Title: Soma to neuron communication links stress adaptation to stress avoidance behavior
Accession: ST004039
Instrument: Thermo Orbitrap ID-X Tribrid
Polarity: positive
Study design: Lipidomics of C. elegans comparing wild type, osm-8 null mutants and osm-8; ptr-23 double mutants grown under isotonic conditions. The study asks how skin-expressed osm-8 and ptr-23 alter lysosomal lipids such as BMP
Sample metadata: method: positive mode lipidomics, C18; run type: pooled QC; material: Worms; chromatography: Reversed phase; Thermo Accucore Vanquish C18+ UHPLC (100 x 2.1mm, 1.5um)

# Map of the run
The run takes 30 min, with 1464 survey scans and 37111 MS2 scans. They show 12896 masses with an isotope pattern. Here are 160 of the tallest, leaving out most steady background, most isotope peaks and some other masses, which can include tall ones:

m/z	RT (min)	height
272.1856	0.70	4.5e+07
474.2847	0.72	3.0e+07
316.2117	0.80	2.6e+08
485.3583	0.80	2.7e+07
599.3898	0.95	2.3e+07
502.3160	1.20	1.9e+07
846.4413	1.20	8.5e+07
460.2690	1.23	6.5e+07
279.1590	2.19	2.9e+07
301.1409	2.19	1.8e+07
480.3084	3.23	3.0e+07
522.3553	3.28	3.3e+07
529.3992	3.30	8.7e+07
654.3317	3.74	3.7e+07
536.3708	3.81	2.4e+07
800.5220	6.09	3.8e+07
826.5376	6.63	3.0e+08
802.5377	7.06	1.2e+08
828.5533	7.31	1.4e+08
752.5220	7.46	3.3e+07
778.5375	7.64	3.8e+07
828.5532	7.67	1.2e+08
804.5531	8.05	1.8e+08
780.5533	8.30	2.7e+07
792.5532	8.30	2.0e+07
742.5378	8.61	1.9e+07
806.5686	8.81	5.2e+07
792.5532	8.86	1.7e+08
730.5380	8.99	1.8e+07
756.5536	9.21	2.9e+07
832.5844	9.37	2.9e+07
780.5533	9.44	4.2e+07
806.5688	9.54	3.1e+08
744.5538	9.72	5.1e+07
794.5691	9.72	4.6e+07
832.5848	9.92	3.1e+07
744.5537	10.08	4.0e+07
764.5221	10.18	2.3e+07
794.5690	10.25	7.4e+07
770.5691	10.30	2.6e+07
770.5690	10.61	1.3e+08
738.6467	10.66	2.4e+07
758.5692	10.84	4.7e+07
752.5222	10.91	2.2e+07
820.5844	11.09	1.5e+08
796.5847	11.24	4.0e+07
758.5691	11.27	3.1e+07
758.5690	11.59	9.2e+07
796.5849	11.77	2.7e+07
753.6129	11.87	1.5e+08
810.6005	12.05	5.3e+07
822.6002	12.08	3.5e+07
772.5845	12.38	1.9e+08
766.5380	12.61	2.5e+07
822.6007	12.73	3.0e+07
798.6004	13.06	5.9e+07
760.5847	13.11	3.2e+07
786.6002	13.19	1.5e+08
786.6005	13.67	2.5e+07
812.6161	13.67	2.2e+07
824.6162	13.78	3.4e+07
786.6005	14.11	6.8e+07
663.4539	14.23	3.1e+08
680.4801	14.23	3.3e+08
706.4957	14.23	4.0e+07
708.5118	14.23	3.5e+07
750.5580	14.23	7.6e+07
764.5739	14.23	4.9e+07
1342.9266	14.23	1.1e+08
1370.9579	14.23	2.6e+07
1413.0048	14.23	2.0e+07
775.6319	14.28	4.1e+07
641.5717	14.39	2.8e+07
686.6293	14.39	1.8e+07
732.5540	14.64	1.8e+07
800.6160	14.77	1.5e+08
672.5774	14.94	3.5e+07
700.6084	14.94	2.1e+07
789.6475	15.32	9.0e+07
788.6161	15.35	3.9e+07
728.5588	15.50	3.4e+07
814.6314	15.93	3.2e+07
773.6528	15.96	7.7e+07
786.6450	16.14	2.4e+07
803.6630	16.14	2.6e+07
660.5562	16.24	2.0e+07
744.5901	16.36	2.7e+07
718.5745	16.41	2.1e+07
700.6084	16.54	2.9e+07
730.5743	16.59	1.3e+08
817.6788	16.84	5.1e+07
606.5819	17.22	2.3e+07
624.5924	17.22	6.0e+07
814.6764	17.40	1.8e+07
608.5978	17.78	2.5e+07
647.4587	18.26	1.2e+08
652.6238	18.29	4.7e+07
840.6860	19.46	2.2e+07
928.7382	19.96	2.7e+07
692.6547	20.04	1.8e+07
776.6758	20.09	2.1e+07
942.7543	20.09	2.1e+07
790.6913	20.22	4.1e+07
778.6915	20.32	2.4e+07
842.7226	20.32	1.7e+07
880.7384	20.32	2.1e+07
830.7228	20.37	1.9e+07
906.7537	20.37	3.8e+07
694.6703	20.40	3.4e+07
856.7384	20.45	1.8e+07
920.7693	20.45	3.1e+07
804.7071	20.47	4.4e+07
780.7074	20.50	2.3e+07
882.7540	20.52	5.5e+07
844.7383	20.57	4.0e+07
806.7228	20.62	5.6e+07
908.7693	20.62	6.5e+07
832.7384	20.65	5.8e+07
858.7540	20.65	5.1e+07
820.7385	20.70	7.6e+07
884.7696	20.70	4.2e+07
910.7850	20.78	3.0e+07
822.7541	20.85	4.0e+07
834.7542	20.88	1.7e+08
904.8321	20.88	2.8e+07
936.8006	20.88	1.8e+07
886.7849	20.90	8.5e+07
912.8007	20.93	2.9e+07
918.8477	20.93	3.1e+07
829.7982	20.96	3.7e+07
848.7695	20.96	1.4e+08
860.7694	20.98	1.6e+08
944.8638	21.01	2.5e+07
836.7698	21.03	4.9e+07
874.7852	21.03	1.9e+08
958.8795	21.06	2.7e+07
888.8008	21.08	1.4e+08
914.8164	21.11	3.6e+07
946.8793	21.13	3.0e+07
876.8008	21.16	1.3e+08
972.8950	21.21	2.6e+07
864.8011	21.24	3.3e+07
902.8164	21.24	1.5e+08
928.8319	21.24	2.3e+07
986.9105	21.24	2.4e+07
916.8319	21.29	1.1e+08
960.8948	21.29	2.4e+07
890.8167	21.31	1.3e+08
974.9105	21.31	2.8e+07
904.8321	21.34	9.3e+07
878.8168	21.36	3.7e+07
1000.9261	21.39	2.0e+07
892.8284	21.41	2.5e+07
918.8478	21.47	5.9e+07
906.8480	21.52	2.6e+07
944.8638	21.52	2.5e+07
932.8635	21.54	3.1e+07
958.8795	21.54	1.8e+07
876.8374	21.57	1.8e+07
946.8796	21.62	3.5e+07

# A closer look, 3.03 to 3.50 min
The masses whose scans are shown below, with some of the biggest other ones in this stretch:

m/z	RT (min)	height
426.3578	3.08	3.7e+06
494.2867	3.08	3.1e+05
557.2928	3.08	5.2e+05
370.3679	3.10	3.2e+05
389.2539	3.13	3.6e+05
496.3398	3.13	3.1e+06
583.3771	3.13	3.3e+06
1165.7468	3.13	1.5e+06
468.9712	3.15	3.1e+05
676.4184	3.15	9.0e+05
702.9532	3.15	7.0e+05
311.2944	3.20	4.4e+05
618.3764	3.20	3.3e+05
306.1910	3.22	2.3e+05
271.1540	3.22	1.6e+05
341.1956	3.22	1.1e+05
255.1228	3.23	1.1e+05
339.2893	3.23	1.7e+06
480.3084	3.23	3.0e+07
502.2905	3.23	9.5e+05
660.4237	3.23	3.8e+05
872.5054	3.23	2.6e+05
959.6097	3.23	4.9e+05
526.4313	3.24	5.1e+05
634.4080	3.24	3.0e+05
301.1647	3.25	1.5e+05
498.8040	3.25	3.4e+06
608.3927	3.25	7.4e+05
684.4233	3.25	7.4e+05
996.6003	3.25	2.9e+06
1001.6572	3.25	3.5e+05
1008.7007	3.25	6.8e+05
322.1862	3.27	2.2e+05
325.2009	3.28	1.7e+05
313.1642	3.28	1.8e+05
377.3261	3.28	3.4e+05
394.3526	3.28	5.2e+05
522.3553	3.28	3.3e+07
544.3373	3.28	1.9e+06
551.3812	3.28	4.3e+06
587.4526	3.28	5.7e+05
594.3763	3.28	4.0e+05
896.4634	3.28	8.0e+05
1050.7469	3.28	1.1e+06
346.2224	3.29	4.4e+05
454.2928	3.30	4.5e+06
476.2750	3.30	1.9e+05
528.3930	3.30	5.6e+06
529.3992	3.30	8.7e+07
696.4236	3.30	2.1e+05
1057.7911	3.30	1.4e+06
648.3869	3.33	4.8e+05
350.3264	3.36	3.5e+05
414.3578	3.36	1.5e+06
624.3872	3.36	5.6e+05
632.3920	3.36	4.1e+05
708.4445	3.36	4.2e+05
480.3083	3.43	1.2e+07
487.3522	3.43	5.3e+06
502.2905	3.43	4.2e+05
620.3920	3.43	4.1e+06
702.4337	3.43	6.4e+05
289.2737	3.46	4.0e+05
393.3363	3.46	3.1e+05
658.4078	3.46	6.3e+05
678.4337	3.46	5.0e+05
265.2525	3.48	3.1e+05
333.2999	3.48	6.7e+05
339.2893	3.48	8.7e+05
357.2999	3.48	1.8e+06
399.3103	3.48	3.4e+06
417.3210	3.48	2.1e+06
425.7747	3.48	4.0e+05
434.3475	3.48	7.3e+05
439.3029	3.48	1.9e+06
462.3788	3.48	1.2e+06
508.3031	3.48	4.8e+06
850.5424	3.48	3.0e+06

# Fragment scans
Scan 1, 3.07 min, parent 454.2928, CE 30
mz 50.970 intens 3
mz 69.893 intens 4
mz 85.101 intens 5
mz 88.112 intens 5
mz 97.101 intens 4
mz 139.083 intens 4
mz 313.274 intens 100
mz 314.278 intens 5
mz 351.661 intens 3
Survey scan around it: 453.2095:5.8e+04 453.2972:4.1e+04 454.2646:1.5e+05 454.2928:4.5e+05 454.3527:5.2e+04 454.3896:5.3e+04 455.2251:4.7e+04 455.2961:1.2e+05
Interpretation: LPE 16:0, C21H44NO7P, [M+H]+; lysophosphatidylethanolamine by its class-specific fragments. The spectrum gives chain length, not branching or attachment site.
Assigned peaks:
  313.274: C19H37O3+
  88.112: C5H14N+
  85.101: C6H13+

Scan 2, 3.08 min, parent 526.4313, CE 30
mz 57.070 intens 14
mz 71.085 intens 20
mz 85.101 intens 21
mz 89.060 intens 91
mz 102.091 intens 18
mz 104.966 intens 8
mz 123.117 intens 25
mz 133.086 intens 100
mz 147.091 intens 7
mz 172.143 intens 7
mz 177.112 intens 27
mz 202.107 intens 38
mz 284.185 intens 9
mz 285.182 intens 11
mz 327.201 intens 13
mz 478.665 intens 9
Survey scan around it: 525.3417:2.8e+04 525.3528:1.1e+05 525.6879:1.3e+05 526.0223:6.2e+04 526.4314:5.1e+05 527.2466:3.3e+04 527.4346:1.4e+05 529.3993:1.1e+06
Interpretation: Composition C27H60NO8+; not identified further. Confidence 0.94.
Assigned peaks:
  327.201: C14H31O8+
  284.185: C15H26NO4+
  202.107: C9H16NO4+
  123.117: C9H15+
  85.101: C6H13+
  71.085: C5H11+
  57.070: C4H9+

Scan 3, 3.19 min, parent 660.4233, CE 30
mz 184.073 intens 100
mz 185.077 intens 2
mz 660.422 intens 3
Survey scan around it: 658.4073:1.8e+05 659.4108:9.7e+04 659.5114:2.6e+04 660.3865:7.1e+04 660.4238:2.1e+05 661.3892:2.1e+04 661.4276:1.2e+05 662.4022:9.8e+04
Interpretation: Tentatively the lipid PS 28:1 (C34H64NO10P, [M+H-H2O]+). A better scan would help confirm this. Confidence 0.66.
Assigned peaks:
  660.422: C34H63NO9P+ precursor
  184.073: C5H15NO4P+

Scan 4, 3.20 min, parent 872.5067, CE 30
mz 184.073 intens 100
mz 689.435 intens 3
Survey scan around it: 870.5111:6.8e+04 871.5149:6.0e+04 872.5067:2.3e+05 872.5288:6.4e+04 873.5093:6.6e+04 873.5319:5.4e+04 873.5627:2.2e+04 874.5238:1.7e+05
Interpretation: Ion formula probably C46H76NNaO11P+. This ion alone may not settle the call. Confidence 0.66.

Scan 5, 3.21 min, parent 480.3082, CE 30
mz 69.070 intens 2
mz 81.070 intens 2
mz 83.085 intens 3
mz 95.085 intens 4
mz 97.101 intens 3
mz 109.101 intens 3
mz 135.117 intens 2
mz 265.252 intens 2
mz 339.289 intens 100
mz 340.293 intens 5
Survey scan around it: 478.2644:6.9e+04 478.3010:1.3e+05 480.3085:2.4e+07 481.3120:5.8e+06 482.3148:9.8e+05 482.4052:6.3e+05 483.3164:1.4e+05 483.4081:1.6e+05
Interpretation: Lipid: LPE 18:1 (C23H46NO7P, [M+H]+). The chain is known only by its carbons and double bonds.
Assigned peaks:
  339.289: C21H39O3+

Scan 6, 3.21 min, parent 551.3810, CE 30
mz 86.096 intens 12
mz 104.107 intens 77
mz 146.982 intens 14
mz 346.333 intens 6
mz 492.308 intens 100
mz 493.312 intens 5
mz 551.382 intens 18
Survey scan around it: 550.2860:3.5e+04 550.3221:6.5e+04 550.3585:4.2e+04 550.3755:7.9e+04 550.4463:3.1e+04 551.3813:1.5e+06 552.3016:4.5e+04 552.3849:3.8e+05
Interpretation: Neutral losses: C3H9N to 492.308. Small ions: 104.107 C5H14NO+, 86.096 C5H12N+. No confident formula. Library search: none.

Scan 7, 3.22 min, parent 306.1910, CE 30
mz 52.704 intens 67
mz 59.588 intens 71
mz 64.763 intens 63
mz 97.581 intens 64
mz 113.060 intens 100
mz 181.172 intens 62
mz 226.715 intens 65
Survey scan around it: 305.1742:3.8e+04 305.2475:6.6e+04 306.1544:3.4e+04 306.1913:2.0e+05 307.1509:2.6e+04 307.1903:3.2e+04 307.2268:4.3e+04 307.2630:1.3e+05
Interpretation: Ion formula probably C14H28NO6+. A better scan would help confirm this. Some main peaks are unassigned, so the spectrum may be mixed.

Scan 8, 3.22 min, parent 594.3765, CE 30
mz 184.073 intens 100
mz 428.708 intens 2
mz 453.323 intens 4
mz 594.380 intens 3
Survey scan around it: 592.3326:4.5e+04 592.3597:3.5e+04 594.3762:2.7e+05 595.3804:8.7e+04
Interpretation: Likely the lipid PC 21:1;O (C29H56NO9P, [M+H]+). Confidence 0.72.
Assigned peaks:
  594.380: C29H57NO9P+ precursor
  184.073: C5H15NO4P+

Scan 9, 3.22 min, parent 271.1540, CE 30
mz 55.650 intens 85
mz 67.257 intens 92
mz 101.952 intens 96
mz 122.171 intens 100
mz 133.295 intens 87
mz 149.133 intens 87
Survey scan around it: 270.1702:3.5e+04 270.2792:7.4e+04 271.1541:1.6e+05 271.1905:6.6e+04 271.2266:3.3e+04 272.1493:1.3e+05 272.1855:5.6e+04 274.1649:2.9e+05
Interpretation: Ion formula probably C14H23O5+. This ion alone may not settle the call. Some main peaks are unassigned, so the spectrum may be mixed.

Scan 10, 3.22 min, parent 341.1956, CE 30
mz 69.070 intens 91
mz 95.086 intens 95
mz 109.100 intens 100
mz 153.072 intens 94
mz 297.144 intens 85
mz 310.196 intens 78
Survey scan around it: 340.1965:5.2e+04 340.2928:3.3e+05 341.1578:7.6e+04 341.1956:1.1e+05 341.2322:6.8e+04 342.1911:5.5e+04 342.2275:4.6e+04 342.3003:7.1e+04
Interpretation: Ion formula probably C18H29O6+. A better scan would help confirm this. Confidence 0.82. The spectrum may be mixed.
Assigned peaks:
  109.100: C8H13+
  95.086: C7H11+
  69.070: C5H9+

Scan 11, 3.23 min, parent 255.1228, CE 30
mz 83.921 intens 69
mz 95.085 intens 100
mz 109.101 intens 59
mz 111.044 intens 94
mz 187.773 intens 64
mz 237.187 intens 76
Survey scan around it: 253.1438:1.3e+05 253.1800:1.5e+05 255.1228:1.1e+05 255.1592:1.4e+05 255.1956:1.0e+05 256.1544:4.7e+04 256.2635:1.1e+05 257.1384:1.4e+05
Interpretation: Ion formula probably C13H19O5+. A better scan would help confirm this. Confidence 0.83. The spectrum may be mixed.
Assigned peaks:
  111.044: C6H7O2+
  109.101: C8H13+
  95.085: C7H11+

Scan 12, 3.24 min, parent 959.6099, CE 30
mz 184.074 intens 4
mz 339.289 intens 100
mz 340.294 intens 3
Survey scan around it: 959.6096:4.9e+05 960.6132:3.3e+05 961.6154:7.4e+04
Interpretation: Elutes with scan 5, and together they fit one molecule, C23H46NO7P, as [M+H]+ there and [2M+H]+ here. So this ion is probably C46H93N2O14P2+.
Assigned peaks:
  339.289: C21H39O3+
  184.074: C5H15NO4P+

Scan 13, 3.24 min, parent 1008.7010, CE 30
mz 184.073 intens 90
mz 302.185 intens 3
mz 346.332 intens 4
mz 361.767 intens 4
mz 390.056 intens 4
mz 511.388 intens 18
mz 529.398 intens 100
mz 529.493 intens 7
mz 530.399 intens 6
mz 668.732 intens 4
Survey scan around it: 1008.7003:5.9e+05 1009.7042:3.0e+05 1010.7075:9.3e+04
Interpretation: Ion formula probably C48H104N3O14P2+. This ion alone may not settle the call. Confidence 0.65.
Assigned peaks:
  184.073: C5H15NO4P+

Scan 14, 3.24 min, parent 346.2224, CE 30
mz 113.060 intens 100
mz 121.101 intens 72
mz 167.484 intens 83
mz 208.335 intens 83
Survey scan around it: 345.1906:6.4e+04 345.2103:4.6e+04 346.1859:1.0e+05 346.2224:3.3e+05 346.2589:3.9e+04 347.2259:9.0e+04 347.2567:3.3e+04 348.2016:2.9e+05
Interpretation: Composition C17H32NO6+; not identified further. A better scan would help confirm this. Confidence 0.91.
Assigned peaks:
  121.101: C9H13+
  113.060: C6H9O2+

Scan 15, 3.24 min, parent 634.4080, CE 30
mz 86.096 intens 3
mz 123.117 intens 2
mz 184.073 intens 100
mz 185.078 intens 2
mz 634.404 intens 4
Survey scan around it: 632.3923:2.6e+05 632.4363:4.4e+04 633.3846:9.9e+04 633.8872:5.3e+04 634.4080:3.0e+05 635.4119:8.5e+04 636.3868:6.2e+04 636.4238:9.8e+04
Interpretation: Tentatively the lipid PC 24:2;O (C32H60NO9P, [M+H]+). Confidence 0.85.
Assigned peaks:
  634.404: C32H61NO9P+ precursor
  184.073: C5H15NO4P+

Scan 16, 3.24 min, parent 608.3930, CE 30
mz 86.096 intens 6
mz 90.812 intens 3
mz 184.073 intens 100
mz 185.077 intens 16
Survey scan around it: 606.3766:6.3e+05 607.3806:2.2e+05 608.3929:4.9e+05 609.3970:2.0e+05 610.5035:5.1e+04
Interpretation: Tentatively the lipid PC 22:1;O (C30H58NO9P, [M+H]+). A better scan would help confirm this. Confidence 0.74.
Assigned peaks:
  184.073: C5H15NO4P+
  86.096: C5H12N+

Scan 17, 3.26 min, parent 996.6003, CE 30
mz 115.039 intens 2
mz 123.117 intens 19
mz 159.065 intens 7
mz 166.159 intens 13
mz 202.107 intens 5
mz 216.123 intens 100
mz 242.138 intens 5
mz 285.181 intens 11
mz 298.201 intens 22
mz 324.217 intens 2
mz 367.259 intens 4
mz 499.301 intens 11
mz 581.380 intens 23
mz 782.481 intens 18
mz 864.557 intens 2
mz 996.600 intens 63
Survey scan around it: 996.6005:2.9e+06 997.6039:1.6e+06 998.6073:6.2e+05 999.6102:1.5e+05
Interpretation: Small ions: 166.159 C11H20N+, 159.065 C7H11O4+, 123.117 C9H15+. No confident formula. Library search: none.

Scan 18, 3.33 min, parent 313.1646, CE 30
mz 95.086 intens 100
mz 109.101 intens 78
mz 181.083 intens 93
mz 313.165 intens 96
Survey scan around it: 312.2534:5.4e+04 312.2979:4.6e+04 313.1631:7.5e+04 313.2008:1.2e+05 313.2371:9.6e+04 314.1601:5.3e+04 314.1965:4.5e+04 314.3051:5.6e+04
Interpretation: Ion formula probably C16H25O6+. This ion alone may not settle the call. Confidence 0.75. The spectrum may be mixed.
Assigned peaks:
  313.165: C16H25O6+ precursor
  109.101: C8H13+
  95.086: C7H11+

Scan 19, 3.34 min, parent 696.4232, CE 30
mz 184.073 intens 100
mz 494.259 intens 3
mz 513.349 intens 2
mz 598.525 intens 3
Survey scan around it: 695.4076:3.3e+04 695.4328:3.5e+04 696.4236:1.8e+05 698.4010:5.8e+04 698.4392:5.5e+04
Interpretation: Ion formula probably C37H63NO9P+. Confidence 0.64. Class: Glycerophospholipids.
Assigned peaks:
  184.073: C5H15NO4P+

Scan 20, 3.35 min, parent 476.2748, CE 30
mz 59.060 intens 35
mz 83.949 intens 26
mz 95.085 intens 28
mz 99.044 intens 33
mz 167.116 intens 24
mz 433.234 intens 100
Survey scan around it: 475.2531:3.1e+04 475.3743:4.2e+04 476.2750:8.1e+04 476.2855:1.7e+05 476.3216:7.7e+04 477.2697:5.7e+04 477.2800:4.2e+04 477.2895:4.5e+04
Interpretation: This mass peaks at the same time as that of scan 1, and the two masses fit one molecule, C21H44NO7P, as [M+H]+ there and [M+Na]+ here. Without that clue: Small ions: 99.044 C5H7O2+, 59.060 C2H7N2+. No confident formula. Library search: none. The spectrum may be mixed.

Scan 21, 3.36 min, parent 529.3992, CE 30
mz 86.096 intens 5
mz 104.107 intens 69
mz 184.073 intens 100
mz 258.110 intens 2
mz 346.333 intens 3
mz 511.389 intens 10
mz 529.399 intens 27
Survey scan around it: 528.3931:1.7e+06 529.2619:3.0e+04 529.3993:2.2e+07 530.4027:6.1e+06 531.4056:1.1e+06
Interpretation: Neutral losses: H2O to 511.389. Small ions: 104.107 C5H14NO+, 86.096 C5H12N+. No confident formula. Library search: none.

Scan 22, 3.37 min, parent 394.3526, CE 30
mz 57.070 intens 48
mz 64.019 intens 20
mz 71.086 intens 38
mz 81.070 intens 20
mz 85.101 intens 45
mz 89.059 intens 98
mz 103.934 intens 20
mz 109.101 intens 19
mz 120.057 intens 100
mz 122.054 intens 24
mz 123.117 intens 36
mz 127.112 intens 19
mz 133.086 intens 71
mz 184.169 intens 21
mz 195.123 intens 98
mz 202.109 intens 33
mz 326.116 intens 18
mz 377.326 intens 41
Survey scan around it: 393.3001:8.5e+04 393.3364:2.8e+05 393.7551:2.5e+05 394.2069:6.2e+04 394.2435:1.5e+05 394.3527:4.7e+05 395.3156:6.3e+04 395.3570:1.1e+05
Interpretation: Composition C21H48NO5+; not identified further. A better scan would help confirm this. Confidence 0.98. The spectrum may be mixed.
Assigned peaks:
  377.326: C21H45O5+ (NH3 lost)
  195.123: C8H19O5+
  184.169: C11H22NO+
  127.112: C8H15O+
  123.117: C9H15+
  109.101: C8H13+
  85.101: C6H13+
  81.070: C6H9+
  71.086: C5H11+
  57.070: C4H9+

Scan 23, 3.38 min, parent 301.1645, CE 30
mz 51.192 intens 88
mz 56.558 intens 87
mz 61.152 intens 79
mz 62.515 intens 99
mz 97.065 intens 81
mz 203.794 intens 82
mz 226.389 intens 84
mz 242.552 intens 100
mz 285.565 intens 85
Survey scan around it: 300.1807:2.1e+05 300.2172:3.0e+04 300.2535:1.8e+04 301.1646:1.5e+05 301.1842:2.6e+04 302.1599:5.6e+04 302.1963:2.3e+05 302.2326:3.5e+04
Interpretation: Ion formula probably C15H25O6+. This ion alone may not settle the call. Some main peaks are unassigned, so the spectrum may be mixed.

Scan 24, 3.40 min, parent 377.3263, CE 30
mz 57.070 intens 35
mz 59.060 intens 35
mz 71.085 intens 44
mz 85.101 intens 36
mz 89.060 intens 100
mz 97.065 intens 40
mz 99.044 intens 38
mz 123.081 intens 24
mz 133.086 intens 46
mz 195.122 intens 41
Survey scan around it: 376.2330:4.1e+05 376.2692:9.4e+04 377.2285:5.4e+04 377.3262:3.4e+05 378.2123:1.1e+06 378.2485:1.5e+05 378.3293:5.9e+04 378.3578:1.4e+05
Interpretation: Tentatively 2-[2-[2-(2-tridecoxyethoxy)ethoxy]ethoxy]ethanol, CCCCCCCCCCCCCOCCOCCOCCOCCO or a related isomer (C21H44O5, [M+H]+). Confidence 0.55.
Assigned peaks:
  195.122: C8H19O5+
  123.081: C8H11O+
  99.044: C5H7O2+
  97.065: C6H9O+
  85.101: C6H13+
  71.085: C5H11+
  57.070: C4H9+

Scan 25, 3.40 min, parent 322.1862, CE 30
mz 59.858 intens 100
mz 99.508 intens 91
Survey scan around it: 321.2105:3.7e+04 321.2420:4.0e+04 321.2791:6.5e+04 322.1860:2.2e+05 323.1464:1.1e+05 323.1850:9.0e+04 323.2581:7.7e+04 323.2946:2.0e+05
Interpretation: Composition C14H28NO7+; not identified further. A better scan would help confirm this. Some main peaks are unassigned, so the spectrum may be mixed.

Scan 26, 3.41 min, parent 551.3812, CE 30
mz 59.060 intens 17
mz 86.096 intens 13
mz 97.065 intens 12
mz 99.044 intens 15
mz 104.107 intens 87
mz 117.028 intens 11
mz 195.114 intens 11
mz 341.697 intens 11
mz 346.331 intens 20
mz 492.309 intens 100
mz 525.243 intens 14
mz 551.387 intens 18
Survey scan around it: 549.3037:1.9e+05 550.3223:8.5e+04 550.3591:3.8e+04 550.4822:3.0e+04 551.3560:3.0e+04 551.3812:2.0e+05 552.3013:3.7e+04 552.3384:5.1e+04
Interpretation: Small ions: 104.107 C5H14NO+, 99.044 C5H7O2+, 97.065 C6H9O+, 86.096 C5H12N+, 59.060 C2H7N2+. No confident formula. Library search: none.

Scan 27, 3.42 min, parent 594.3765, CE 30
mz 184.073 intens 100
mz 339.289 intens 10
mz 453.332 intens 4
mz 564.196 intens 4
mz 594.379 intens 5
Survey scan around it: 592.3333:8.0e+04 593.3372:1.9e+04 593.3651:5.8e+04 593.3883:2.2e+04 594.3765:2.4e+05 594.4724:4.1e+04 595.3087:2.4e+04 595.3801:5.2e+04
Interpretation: Composition C29H57NO9P+; not identified further. Confidence 0.93.
Assigned peaks:
  594.379: C29H57NO9P+ precursor
  453.332: C23H50O6P+
  339.289: C21H39O3+
  184.073: C5H15NO4P+

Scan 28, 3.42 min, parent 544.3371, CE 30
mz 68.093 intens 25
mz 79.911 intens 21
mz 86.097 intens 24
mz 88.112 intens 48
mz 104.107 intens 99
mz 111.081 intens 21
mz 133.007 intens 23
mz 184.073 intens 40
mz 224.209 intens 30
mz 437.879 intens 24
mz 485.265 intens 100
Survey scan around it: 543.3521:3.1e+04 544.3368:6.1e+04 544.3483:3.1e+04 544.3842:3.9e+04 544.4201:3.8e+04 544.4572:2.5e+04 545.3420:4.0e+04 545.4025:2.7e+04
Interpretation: Small ions: 104.107 C5H14NO+, 88.112 C5H14N+, 86.097 C5H12N+. No confident formula. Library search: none. The spectrum may be mixed.

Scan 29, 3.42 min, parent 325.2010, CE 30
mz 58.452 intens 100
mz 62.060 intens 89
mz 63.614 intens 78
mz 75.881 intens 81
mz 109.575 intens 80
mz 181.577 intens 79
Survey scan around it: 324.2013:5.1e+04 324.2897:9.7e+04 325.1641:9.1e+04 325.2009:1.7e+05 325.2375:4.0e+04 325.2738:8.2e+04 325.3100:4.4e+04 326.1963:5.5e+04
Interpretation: Composition C18H29O5+; not identified further. A better scan would help confirm this. Some main peaks are unassigned, so the spectrum may be mixed. The spectrum may be mixed.

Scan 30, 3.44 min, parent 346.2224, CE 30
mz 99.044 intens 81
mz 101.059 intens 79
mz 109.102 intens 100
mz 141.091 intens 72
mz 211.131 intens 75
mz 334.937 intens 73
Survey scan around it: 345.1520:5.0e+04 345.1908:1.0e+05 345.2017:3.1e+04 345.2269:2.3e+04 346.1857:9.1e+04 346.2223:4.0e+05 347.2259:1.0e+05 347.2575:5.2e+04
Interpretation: Ion formula probably C17H32NO6+. A better scan would help confirm this. Confidence 0.86.
Assigned peaks:
  141.091: C8H13O2+
  109.102: C8H13+
  101.059: C5H9O2+
  99.044: C5H7O2+

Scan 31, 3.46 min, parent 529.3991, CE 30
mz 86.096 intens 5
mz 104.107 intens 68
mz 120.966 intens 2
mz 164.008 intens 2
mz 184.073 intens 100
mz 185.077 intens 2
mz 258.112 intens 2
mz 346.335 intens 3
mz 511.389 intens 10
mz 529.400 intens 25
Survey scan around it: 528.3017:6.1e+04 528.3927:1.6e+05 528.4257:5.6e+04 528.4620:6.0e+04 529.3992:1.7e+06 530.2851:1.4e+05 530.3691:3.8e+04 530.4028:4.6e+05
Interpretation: Formula only (level 4): ion C32H53N2O4+; adduct uncertain.
Assigned peaks:
  529.400: C32H53N2O4+ precursor
  511.389: C32H51N2O3+ (H2O lost)
  104.107: C5H14NO+
  86.096: C5H12N+

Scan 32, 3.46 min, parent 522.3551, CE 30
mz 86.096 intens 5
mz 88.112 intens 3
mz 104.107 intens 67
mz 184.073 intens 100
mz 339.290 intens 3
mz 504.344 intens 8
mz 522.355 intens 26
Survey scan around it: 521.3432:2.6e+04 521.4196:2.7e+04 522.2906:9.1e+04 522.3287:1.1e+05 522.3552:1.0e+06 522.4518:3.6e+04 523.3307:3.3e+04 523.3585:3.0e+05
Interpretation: LPC 18:1, C26H52NO7P, [M+H]+; lysophosphatidylcholine by its class-specific fragments.
Assigned peaks:
  522.355: C26H53NO7P+ precursor
  504.344: C26H51NO6P+ (H2O lost)
  184.073: C5H15NO4P+
  104.107: C5H14NO+
  86.096: C5H12N+

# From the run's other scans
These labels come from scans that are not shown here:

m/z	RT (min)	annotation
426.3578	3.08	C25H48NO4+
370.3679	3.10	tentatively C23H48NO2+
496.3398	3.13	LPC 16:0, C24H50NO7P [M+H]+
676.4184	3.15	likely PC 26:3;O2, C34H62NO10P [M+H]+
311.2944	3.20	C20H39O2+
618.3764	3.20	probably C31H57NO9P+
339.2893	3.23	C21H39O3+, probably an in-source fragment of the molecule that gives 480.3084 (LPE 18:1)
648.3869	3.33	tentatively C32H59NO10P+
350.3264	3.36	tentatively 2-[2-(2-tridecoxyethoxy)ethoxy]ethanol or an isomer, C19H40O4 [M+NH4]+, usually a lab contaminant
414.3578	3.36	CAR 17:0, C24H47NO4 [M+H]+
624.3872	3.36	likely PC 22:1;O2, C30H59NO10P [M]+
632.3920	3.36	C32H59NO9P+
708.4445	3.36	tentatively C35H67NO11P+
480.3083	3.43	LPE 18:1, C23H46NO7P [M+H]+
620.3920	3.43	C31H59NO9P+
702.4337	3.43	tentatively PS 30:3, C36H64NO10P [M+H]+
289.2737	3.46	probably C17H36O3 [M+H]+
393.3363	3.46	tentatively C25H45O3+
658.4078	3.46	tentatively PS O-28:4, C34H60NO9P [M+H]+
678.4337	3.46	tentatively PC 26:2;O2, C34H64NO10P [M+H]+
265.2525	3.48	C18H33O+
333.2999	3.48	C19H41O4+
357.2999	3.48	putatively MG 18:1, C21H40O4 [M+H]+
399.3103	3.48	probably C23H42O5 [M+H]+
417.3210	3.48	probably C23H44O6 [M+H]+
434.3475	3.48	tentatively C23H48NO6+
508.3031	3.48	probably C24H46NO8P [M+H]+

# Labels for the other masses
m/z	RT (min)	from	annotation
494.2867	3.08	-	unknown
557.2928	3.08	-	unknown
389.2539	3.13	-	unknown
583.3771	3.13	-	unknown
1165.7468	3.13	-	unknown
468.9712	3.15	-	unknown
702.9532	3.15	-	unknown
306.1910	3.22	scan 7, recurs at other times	tentatively C14H28NO6+ (the spectrum may be mixed) (perhaps background, or a peak's tail)
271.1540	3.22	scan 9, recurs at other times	tentatively C14H23O5+ (the spectrum may be mixed) (perhaps background, or a peak's tail)
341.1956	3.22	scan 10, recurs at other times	tentatively C18H29O6+ (the spectrum may be mixed) (perhaps background, or a peak's tail)
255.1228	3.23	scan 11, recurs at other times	tentatively C13H19O5+ (the spectrum may be mixed) (perhaps background, or a peak's tail)
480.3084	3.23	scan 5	LPE 18:1, C23H46NO7P [M+H]+
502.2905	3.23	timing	probably [M+Na]+ of the molecule that gives 480.3084 (LPE 18:1)
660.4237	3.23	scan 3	tentatively PS 28:1, C34H64NO10P [M+H-H2O]+
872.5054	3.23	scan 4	tentatively C46H76NNaO11P+
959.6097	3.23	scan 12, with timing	probably [2M+H]+ of the molecule that gives 480.3084 (LPE 18:1)
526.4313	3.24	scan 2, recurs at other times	C27H60NO8+ (perhaps background, or a peak's tail)
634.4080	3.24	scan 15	tentatively PC 24:2;O, C32H60NO9P [M+H]+
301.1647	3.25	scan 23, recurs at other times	tentatively C15H25O6+ (the spectrum may be mixed) (perhaps background, or a peak's tail)
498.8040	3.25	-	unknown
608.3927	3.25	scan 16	tentatively PC 22:1;O, C30H58NO9P [M+H]+
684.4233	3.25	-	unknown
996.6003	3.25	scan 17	unknown
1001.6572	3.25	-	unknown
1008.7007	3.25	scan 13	tentatively C48H104N3O14P2+
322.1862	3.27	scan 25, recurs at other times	probably C14H28NO7+ (the spectrum may be mixed) (perhaps background, or a peak's tail)
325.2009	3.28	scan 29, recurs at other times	probably C18H29O5+ (the spectrum may be mixed) (perhaps background, or a peak's tail)
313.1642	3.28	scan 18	tentatively C16H25O6+ (the spectrum may be mixed)
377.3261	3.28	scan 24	tentatively 2-[2-[2-(2-tridecoxyethoxy)ethoxy]ethoxy]ethanol or an isomer, C21H44O5 [M+H]+, usually a lab contaminant
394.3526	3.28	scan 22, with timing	probably [M+NH4]+ of the molecule that gives 377.3261 (C21H44O5), usually a lab contaminant
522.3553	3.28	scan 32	LPC 18:1, C26H52NO7P [M+H]+
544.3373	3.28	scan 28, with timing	probably [M+Na]+ of the molecule that gives 522.3553 (LPC 18:1)
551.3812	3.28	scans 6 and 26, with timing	probably [M+Na]+ of the molecule that gives 529.3992 (C32H52N2O4)
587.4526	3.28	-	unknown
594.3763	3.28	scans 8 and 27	likely PC 21:1;O, C29H56NO9P [M+H]+
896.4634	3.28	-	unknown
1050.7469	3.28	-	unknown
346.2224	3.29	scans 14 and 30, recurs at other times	probably C17H32NO6+ (perhaps background, or a peak's tail)
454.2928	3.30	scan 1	LPE 16:0, C21H44NO7P [M+H]+
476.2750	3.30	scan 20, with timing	probably [M+Na]+ of the molecule that gives 454.2928 (LPE 16:0)
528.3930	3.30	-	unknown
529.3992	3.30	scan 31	C32H53N2O4+, which with 551.3812 and 1057.7911 fits [M+H]+ of C32H52N2O4
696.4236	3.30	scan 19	tentatively C37H63NO9P+
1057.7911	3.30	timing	probably [2M+H]+ of the molecule that gives 529.3992 (C32H52N2O4)
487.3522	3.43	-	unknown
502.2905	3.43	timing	probably [M+Na]+ of the molecule that gives 480.3083 (LPE 18:1)
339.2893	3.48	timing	probably [M+H-H2O]+ of the molecule that gives 357.2999 (putatively MG 18:1)
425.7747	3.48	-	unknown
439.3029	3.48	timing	probably [M+Na]+ of the molecule that gives 417.3210 (C23H44O6)
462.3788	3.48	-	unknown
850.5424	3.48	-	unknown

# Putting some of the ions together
- At 3.23 min, 4 masses probably come from one molecule, LPE 18:1 (C23H46NO7P): 480.3084 [M+H]+, 502.2905 [M+Na]+, 959.6097 [2M+H]+ and 339.2893 fragment.
- At 3.28 min, 2 masses probably come from one molecule, LPC 18:1 (C26H52NO7P): 522.3553 [M+H]+ and 544.3373 [M+Na]+.
- At 3.28 min, 2 masses probably come from one molecule, tentatively 2-[2-[2-(2-tridecoxyethoxy)ethoxy]ethoxy]ethanol or an isomer (C21H44O5), usually a lab contaminant: 377.3261 [M+H]+ and 394.3526 [M+NH4]+.
- At 3.30 min, 2 masses probably come from one molecule, LPE 16:0 (C21H44NO7P): 454.2928 [M+H]+ and 476.2750 [M+Na]+.
- At 3.30 min, 3 masses probably come from one molecule, C32H52N2O4: 529.3992 [M+H]+, 551.3812 [M+Na]+ and 1057.7911 [2M+H]+.
- At 3.43 min, 2 masses probably come from one molecule, LPE 18:1 (C23H46NO7P): 480.3083 [M+H]+ and 502.2905 [M+Na]+.
- At 3.48 min, 2 masses probably come from one molecule, putatively MG 18:1 (C21H40O4): 357.2999 [M+H]+ and 339.2893 [M+H-H2O]+.
- At 3.48 min, 2 masses probably come from one molecule, C23H44O6: 417.3210 [M+H]+ and 439.3029 [M+Na]+.